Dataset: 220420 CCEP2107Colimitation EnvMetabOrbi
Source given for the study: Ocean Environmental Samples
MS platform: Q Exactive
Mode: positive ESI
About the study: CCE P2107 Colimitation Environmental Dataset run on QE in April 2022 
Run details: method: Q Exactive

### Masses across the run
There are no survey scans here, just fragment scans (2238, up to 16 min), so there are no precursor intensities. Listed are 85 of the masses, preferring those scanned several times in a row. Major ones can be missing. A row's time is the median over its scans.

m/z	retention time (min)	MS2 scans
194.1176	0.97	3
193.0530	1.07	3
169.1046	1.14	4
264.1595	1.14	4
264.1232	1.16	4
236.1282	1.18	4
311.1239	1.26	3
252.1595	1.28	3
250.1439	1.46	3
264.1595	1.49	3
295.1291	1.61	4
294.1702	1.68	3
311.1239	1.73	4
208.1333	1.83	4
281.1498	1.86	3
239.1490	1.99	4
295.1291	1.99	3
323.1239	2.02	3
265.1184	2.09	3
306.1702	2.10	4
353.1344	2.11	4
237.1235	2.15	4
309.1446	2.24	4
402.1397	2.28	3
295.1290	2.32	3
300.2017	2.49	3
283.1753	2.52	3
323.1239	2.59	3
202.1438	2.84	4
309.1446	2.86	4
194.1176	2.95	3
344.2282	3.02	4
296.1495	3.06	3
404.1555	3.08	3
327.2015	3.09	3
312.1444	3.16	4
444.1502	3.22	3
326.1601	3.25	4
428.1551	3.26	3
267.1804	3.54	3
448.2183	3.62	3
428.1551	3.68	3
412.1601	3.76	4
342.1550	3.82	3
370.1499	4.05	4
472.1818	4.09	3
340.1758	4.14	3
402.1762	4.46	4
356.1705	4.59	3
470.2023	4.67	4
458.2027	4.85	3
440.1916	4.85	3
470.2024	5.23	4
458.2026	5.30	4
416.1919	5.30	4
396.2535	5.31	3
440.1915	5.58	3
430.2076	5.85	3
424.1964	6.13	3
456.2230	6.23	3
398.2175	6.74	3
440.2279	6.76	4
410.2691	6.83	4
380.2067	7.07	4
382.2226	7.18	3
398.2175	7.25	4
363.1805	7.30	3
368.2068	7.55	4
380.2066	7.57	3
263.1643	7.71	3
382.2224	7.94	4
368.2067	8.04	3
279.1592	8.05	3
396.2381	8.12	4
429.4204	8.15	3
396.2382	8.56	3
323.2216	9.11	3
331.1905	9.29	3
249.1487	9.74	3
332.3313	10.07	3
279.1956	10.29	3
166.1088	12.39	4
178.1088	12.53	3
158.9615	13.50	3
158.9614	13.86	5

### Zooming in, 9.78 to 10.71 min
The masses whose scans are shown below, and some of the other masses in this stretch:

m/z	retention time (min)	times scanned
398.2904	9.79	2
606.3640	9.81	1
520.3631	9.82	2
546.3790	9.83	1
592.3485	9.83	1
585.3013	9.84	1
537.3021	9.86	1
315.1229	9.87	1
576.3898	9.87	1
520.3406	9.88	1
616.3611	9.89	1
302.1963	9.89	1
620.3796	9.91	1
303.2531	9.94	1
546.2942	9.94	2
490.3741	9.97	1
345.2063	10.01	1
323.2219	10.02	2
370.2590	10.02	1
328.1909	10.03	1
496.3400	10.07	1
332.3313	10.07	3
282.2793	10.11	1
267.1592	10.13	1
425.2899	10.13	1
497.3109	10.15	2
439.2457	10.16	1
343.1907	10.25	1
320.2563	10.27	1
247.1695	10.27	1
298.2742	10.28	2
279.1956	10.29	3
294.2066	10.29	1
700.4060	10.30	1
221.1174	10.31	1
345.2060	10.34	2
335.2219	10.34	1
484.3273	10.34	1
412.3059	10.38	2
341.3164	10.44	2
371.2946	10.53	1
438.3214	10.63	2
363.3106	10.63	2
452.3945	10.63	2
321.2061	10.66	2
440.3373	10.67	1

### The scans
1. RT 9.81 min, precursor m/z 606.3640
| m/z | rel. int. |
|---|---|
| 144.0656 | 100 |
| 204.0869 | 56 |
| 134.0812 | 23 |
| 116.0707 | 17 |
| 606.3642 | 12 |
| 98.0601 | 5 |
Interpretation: Fragments with one fitting formula: 144.0656 C6H10NO3+, 134.0812 C5H12NO3+, 116.0707 C5H10NO2+, 98.0601 C5H8NO+. Tentative formulas, best first: C33H52NO9+, score 0.87. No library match.

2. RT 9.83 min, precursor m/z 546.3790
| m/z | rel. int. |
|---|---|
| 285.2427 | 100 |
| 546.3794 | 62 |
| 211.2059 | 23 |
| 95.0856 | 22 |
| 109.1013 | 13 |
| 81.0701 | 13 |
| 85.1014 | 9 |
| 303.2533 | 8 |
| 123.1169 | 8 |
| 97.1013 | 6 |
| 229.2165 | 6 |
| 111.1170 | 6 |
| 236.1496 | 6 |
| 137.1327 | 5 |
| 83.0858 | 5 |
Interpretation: Composition C32H52NO6+; not identified further. This scan alone may not settle the call.
Peak formulas, by exact mass: 546.3794 C32H52NO6+ precursor | 303.2533 C17H35O4+ | 285.2427 C17H33O3+ | 236.1496 C10H22NO5+ | 229.2165 C14H29O2+ | 211.2059 C14H27O+ | 137.1327 C10H17+ | 123.1169 C9H15+ | 111.1170 C8H15+ | 109.1013 C8H13+ | 97.1013 C7H13+ | 95.0856 C7H11+ | 85.1014 C6H13+ | 83.0858 C6H11+ | 81.0701 C6H9+

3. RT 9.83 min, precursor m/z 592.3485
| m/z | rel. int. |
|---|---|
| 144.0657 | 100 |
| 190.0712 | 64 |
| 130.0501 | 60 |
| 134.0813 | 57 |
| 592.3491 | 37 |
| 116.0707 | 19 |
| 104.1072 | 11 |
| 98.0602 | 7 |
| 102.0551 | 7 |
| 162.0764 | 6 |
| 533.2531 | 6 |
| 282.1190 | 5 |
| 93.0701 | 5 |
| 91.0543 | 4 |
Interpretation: Tentative composition C32H50NO9+. This scan alone may not settle the call.
Peak formulas, by exact mass: 592.3491 C32H50NO9+ precursor | 282.1190 C10H20NO8+ | 190.0712 C7H12NO5+ | 162.0764 C6H12NO4+ | 144.0657 C6H10NO3+ | 134.0813 C5H12NO3+ | 130.0501 C5H8NO3+ | 116.0707 C5H10NO2+ | 104.1072 C5H14NO+ | 102.0551 C4H8NO2+ | 98.0602 C5H8NO+ | 93.0701 C7H9+ | 91.0543 C7H7+

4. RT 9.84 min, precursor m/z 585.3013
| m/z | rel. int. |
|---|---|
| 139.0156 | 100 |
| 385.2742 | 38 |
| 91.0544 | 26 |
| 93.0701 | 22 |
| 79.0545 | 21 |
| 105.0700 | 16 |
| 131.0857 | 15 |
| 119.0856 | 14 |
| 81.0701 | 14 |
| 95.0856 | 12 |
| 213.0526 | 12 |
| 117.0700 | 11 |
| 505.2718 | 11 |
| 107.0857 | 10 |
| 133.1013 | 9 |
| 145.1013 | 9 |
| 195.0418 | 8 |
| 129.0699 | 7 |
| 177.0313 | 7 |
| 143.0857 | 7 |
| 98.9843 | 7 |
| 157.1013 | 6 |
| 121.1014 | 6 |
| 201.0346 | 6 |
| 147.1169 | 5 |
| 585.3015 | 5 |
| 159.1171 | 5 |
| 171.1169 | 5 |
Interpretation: Fragments with one fitting formula: 157.1013 C12H13+, 147.1169 C11H15+, 143.0857 C11H11+, 133.1013 C10H13+, 131.0857 C10H11+, 129.0699 C10H9+, 121.1014 C9H13+, 119.0856 C9H11+, 117.0700 C9H9+, 107.0857 C8H11+, 105.0700 C8H9+, 95.0856 C7H11+, 93.0701 C7H9+, 91.0544 C7H7+, 81.0701 C6H9+, 79.0545 C6H7+. Formula: undetermined. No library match.

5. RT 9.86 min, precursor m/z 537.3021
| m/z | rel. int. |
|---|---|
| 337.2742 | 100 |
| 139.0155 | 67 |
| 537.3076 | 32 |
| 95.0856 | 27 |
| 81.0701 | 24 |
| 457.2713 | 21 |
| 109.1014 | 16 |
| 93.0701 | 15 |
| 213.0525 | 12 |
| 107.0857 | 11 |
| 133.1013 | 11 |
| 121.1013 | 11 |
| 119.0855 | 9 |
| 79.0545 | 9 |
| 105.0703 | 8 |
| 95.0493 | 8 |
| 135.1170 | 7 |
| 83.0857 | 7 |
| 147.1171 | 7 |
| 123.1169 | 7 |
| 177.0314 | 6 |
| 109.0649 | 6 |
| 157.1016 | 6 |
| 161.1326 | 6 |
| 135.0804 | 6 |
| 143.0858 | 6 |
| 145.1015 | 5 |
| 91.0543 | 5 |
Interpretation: Fragments with one fitting formula: 161.1326 C12H17+, 157.1016 C12H13+, 147.1171 C11H15+, 143.0858 C11H11+, 135.1170 C10H15+, 135.0804 C9H11O+, 133.1013 C10H13+, 123.1169 C9H15+, 121.1013 C9H13+, 119.0855 C9H11+, 109.1014 C8H13+, 109.0649 C7H9O+, 107.0857 C8H11+, 105.0703 C8H9+, 95.0856 C7H11+, 95.0493 C6H7O+, 93.0701 C7H9+, 91.0543 C7H7+, 83.0857 C6H11+, 81.0701 C6H9+, 79.0545 C6H7+. Formula: undetermined. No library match.

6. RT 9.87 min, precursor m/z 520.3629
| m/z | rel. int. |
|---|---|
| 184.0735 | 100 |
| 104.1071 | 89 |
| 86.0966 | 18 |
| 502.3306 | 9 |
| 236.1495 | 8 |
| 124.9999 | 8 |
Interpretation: Tentative formulas, best first: C30H50NO6+, score 0.82. If C30H50NO6+: fragment formulas: 236.1495 C10H22NO5+, 104.1071 C5H14NO+, 86.0966 C5H12N+. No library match.

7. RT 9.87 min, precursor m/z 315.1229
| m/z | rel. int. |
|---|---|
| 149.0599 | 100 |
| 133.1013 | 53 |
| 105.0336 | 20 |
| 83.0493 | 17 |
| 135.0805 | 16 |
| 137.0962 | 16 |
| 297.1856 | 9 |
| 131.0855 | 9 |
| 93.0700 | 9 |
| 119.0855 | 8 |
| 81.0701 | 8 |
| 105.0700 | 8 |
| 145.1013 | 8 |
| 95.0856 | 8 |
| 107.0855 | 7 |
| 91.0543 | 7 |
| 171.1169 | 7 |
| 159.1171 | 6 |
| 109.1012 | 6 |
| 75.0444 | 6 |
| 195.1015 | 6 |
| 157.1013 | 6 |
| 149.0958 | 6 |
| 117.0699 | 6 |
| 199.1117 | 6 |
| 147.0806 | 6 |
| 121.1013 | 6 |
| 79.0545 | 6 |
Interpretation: Likely Diethylene glycol dibenzoate, O=C(OCCOCCOC(=O)c1ccccc1)c1ccccc1 or a close isomer (C18H18O5, [M+H]+).
Peak formulas, by exact mass: 199.1117 C14H15O+ | 195.1015 C11H15O3+ | 171.1169 C13H15+ | 159.1171 C12H15+ | 157.1013 C12H13+ | 149.0958 C10H13O+ | 149.0599 C9H9O2+ | 147.0806 C10H11O+ | 137.0962 C9H13O+ | 135.0805 C9H11O+ | 133.1013 C10H13+ | 131.0855 C10H11+ | 121.1013 C9H13+ | 119.0855 C9H11+ | 117.0699 C9H9+ | 109.1012 C8H13+ | 107.0855 C8H11+ | 105.0700 C8H9+ | 105.0336 C7H5O+ | 95.0856 C7H11+ | 93.0700 C7H9+ | 91.0543 C7H7+ | 83.0493 C5H7O+ | 81.0701 C6H9+ | 79.0545 C6H7+ | 75.0444 C3H7O2+
Chance of each structure for C18H18O5 [M+H]+: Diethylene glycol dibenzoate, O=C(OCCOCCOC(=O)c1ccccc1)c1ccccc1 0.29 | not listed 0.71

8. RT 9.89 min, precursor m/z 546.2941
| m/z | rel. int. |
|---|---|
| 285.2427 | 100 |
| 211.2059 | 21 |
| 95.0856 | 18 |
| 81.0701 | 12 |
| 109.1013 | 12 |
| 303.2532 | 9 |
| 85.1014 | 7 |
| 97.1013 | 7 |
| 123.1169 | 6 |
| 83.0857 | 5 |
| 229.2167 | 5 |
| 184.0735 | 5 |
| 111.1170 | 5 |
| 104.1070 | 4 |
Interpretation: A weak lead: SQMG 14:0, C23H44O11S, [M+NH4]+.
Peak formulas, by exact mass: 303.2532 C17H35O4+ | 285.2427 C17H33O3+ | 229.2167 C14H29O2+ | 211.2059 C14H27O+ | 123.1169 C9H15+ | 111.1170 C8H15+ | 109.1013 C8H13+ | 97.1013 C7H13+ | 95.0856 C7H11+ | 85.1014 C6H13+ | 83.0857 C6H11+ | 81.0701 C6H9+

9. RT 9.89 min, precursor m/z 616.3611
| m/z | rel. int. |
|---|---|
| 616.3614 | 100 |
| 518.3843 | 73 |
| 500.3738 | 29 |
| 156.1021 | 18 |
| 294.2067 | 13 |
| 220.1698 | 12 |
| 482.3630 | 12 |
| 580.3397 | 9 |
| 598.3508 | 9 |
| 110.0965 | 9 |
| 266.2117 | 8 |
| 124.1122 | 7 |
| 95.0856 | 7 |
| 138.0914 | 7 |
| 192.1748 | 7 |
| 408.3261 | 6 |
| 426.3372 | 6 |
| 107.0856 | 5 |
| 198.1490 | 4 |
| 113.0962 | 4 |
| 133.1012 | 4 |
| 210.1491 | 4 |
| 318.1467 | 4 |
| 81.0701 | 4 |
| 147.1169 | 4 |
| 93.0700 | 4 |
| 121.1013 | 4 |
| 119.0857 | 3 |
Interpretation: Mass differences fit H2O to 598.3508, 2 H2O to 580.3397, H3PO4 to 518.3843. Fragments with one fitting formula: 156.1021 C8H14NO2+, 147.1169 C11H15+, 138.0914 C8H12NO+, 133.1012 C10H13+, 124.1122 C8H14N+, 113.0962 C7H13O+, 110.0965 C7H12N+, 107.0856 C8H11+, 95.0856 C7H11+, 81.0701 C6H9+. Tentative formulas, best first: C33H55KNO7+, score 0.23. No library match.

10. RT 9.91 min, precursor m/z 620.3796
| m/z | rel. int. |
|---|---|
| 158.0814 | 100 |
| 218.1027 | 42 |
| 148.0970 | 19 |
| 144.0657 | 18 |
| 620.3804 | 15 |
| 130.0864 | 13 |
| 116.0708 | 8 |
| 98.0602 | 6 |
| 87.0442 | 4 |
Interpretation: Tentative formulas, best first: C34H54NO9+, score 0.81. If C34H54NO9+: assigned ions: 218.1027 C9H16NO5+, 158.0814 C7H12NO3+, 87.0442 C4H7O2+. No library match.

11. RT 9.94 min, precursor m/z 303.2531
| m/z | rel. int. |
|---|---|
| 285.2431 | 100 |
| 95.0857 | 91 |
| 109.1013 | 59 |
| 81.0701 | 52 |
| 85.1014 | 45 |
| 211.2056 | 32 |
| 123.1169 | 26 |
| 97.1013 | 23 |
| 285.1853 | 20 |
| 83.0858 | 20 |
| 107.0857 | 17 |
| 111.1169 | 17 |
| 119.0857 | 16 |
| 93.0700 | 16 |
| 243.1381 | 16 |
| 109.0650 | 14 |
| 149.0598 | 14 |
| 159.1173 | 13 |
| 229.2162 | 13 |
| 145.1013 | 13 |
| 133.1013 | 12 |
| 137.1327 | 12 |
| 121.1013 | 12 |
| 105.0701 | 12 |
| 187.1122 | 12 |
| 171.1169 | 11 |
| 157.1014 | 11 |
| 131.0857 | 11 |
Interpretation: A weak lead: MG 14:0, C17H34O4, [M+H]+.
Peak formulas, by exact mass: 285.2431 C17H33O3+ (loss of H2O) | 229.2162 C14H29O2+ (loss of C3H6O2) | 211.2056 C14H27O+ (loss of C3H8O3) | 159.1173 C12H15+ | 137.1327 C10H17+ | 133.1013 C10H13+ | 131.0857 C10H11+ | 123.1169 C9H15+ | 121.1013 C9H13+ | 119.0857 C9H11+ | 111.1169 C8H15+ | 109.1013 C8H13+ | 109.0650 C7H9O+ | 107.0857 C8H11+ | 105.0701 C8H9+ | 97.1013 C7H13+ | 95.0857 C7H11+ | 93.0700 C7H9+ | 85.1014 C6H13+ | 83.0858 C6H11+ | 81.0701 C6H9+

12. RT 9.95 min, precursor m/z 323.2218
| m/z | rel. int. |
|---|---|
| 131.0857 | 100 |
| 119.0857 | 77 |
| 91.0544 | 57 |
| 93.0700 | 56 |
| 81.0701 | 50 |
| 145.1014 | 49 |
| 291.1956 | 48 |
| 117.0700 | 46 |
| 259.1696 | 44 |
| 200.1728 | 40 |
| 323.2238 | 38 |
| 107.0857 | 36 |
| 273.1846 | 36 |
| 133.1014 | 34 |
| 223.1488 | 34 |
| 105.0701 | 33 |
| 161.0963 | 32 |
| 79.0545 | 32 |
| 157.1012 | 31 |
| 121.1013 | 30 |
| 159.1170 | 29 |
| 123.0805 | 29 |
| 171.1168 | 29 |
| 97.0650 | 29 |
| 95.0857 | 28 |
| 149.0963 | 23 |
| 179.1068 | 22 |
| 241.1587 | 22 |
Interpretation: A weak lead: FA 18:4;O2 methyl ester, C19H30O4, [M+H]+.
Peak formulas, by exact mass: 323.2238 C19H31O4+ precursor | 291.1956 C18H27O3+ (loss of CH4O) | 273.1846 C18H25O2+ | 259.1696 C17H23O2+ | 241.1587 C17H21O+ | 223.1488 C17H19+ | 179.1068 C11H15O2+ | 171.1168 C13H15+ | 161.0963 C11H13O+ | 159.1170 C12H15+ | 157.1012 C12H13+ | 149.0963 C10H13O+ | 133.1014 C10H13+ | 131.0857 C10H11+ | 123.0805 C8H11O+ | 121.1013 C9H13+ | 119.0857 C9H11+ | 117.0700 C9H9+ | 107.0857 C8H11+ | 105.0701 C8H9+ | 97.0650 C6H9O+ | 95.0857 C7H11+ | 93.0700 C7H9+ | 91.0544 C7H7+ | 81.0701 C6H9+ | 79.0545 C6H7+

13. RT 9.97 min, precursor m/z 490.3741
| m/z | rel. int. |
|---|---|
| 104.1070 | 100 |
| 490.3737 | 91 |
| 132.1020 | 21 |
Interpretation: Likely LDGCC 16:0, CCCCCCCCCCCCCCCC(=O)OCC(O)COC(OCC[N+](C)(C)C)C(=O)[O-] or a close isomer (C26H51NO7, [M+H]+).
Peak formulas, by exact mass: 490.3737 C26H52NO7+ precursor | 132.1020 C6H14NO2+ | 104.1070 C5H14NO+

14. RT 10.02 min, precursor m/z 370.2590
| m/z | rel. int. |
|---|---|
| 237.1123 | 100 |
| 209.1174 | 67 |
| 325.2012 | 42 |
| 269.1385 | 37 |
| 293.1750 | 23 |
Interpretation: Tentative composition C20H36NO5+.
Peak formulas, by exact mass: 325.2012 C18H29O5+ (loss of C2H7N) | 293.1750 C17H25O4+ | 269.1385 C14H21O5+ | 209.1174 C12H17O3+

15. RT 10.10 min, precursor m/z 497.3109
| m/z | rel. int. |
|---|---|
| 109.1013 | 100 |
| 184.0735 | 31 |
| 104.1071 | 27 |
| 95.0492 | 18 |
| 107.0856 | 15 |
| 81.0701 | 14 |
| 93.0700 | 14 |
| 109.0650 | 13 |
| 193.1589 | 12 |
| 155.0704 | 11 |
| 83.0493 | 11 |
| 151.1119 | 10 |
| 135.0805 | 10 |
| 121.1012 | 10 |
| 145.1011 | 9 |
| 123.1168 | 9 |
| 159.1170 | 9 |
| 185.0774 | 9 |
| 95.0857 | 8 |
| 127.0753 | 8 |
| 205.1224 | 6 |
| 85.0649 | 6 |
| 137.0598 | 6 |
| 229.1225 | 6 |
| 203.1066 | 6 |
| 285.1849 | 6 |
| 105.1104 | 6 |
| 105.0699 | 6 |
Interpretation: Fragments with one fitting formula: 159.1170 C12H15+, 155.0704 C8H11O3+, 151.1119 C10H15O+, 137.0598 C8H9O2+, 135.0805 C9H11O+, 127.0753 C7H11O2+, 123.1168 C9H15+, 121.1012 C9H13+, 109.1013 C8H13+, 109.0650 C7H9O+, 107.0856 C8H11+, 105.0699 C8H9+, 104.1071 C5H14NO+, 95.0857 C7H11+, 95.0492 C6H7O+, 93.0700 C7H9+, 85.0649 C5H9O+, 83.0493 C5H7O+, 81.0701 C6H9+. Formula: undetermined. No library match.

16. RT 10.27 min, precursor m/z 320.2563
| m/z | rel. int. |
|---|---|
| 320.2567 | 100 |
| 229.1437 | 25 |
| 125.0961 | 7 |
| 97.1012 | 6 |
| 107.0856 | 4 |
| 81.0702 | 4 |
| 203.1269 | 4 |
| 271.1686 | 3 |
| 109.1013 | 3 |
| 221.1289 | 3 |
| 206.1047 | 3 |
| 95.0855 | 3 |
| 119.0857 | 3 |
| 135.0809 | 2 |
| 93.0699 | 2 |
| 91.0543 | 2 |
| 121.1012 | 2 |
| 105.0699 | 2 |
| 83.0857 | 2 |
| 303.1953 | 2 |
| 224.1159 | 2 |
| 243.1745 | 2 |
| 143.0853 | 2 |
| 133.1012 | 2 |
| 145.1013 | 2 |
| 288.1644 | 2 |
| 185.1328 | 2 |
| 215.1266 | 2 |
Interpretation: Tentative composition C18H35NNaO2+. Another ion of the same compound would help confirm this.

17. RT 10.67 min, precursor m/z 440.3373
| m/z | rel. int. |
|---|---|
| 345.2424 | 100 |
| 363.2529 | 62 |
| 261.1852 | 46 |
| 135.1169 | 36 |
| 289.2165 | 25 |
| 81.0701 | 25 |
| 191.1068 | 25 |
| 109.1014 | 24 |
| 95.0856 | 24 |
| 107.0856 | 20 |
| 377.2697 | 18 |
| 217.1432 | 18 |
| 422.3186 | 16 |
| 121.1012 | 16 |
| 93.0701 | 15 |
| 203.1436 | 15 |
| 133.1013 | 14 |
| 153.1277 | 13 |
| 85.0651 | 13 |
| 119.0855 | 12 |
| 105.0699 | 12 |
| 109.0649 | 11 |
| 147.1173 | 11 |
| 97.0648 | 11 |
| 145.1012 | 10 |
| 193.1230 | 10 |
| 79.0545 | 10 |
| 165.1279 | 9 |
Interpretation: C25H46NO5+; most likely C25H42O5 as [M+NH4]+. No structure assigned.
Peak formulas, by exact mass: 377.2697 C23H37O4+ | 363.2529 C22H35O4+ | 345.2424 C22H33O3+ | 217.1432 C11H21O4+ | 203.1436 C14H19O+ | 193.1230 C12H17O2+ | 191.1068 C12H15O2+ | 165.1279 C11H17O+ | 153.1277 C10H17O+ | 147.1173 C11H15+ | 135.1169 C10H15+ | 133.1013 C10H13+ | 121.1012 C9H13+ | 119.0855 C9H11+ | 109.1014 C8H13+ | 109.0649 C7H9O+ | 107.0856 C8H11+ | 105.0699 C8H9+ | 97.0648 C6H9O+ | 95.0856 C7H11+ | 93.0701 C7H9+ | 85.0651 C5H9O+ | 81.0701 C6H9+ | 79.0545 C6H7+

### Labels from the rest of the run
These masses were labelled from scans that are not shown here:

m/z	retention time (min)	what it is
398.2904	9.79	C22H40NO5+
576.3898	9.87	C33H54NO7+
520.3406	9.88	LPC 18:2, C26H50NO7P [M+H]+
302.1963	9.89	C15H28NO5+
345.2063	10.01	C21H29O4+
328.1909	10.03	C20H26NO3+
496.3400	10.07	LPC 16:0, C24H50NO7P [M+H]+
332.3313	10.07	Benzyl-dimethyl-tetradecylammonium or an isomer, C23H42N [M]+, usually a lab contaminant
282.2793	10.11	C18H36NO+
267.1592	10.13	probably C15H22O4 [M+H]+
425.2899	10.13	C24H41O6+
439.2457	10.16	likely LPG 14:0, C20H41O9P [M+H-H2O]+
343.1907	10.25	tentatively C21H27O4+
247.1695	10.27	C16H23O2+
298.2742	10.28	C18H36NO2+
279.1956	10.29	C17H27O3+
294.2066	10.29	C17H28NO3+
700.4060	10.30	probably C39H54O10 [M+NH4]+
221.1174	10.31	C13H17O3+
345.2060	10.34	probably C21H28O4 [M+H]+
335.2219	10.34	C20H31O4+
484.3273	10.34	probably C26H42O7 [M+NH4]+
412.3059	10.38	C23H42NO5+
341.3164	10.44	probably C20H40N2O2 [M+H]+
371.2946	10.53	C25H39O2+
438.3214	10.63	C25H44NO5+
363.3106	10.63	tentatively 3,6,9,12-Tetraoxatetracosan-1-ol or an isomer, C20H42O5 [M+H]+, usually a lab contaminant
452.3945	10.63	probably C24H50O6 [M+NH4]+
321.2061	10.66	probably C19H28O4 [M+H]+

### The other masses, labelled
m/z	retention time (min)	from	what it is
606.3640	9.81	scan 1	unknown
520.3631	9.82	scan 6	unknown
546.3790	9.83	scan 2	probably C32H52NO6+
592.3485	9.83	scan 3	tentatively C32H50NO9+
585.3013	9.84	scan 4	unknown
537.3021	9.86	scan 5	unknown
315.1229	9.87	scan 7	likely Diethylene glycol dibenzoate or an isomer, C18H18O5 [M+H]+, usually a lab contaminant
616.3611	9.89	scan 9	unknown
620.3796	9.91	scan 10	unknown
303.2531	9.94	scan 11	tentatively MG 14:0, C17H34O4 [M+H]+
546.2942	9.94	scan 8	tentatively SQMG 14:0, C23H44O11S [M+NH4]+
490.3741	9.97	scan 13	likely LDGCC 16:0 or an isomer, C26H51NO7 [M+H]+
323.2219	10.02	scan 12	tentatively FA 18:4;O2 methyl ester, C19H30O4 [M+H]+
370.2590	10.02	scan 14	tentatively C20H36NO5+
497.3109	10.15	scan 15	unknown
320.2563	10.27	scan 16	tentatively C18H35NNaO2+
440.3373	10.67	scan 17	probably C25H42O5 [M+NH4]+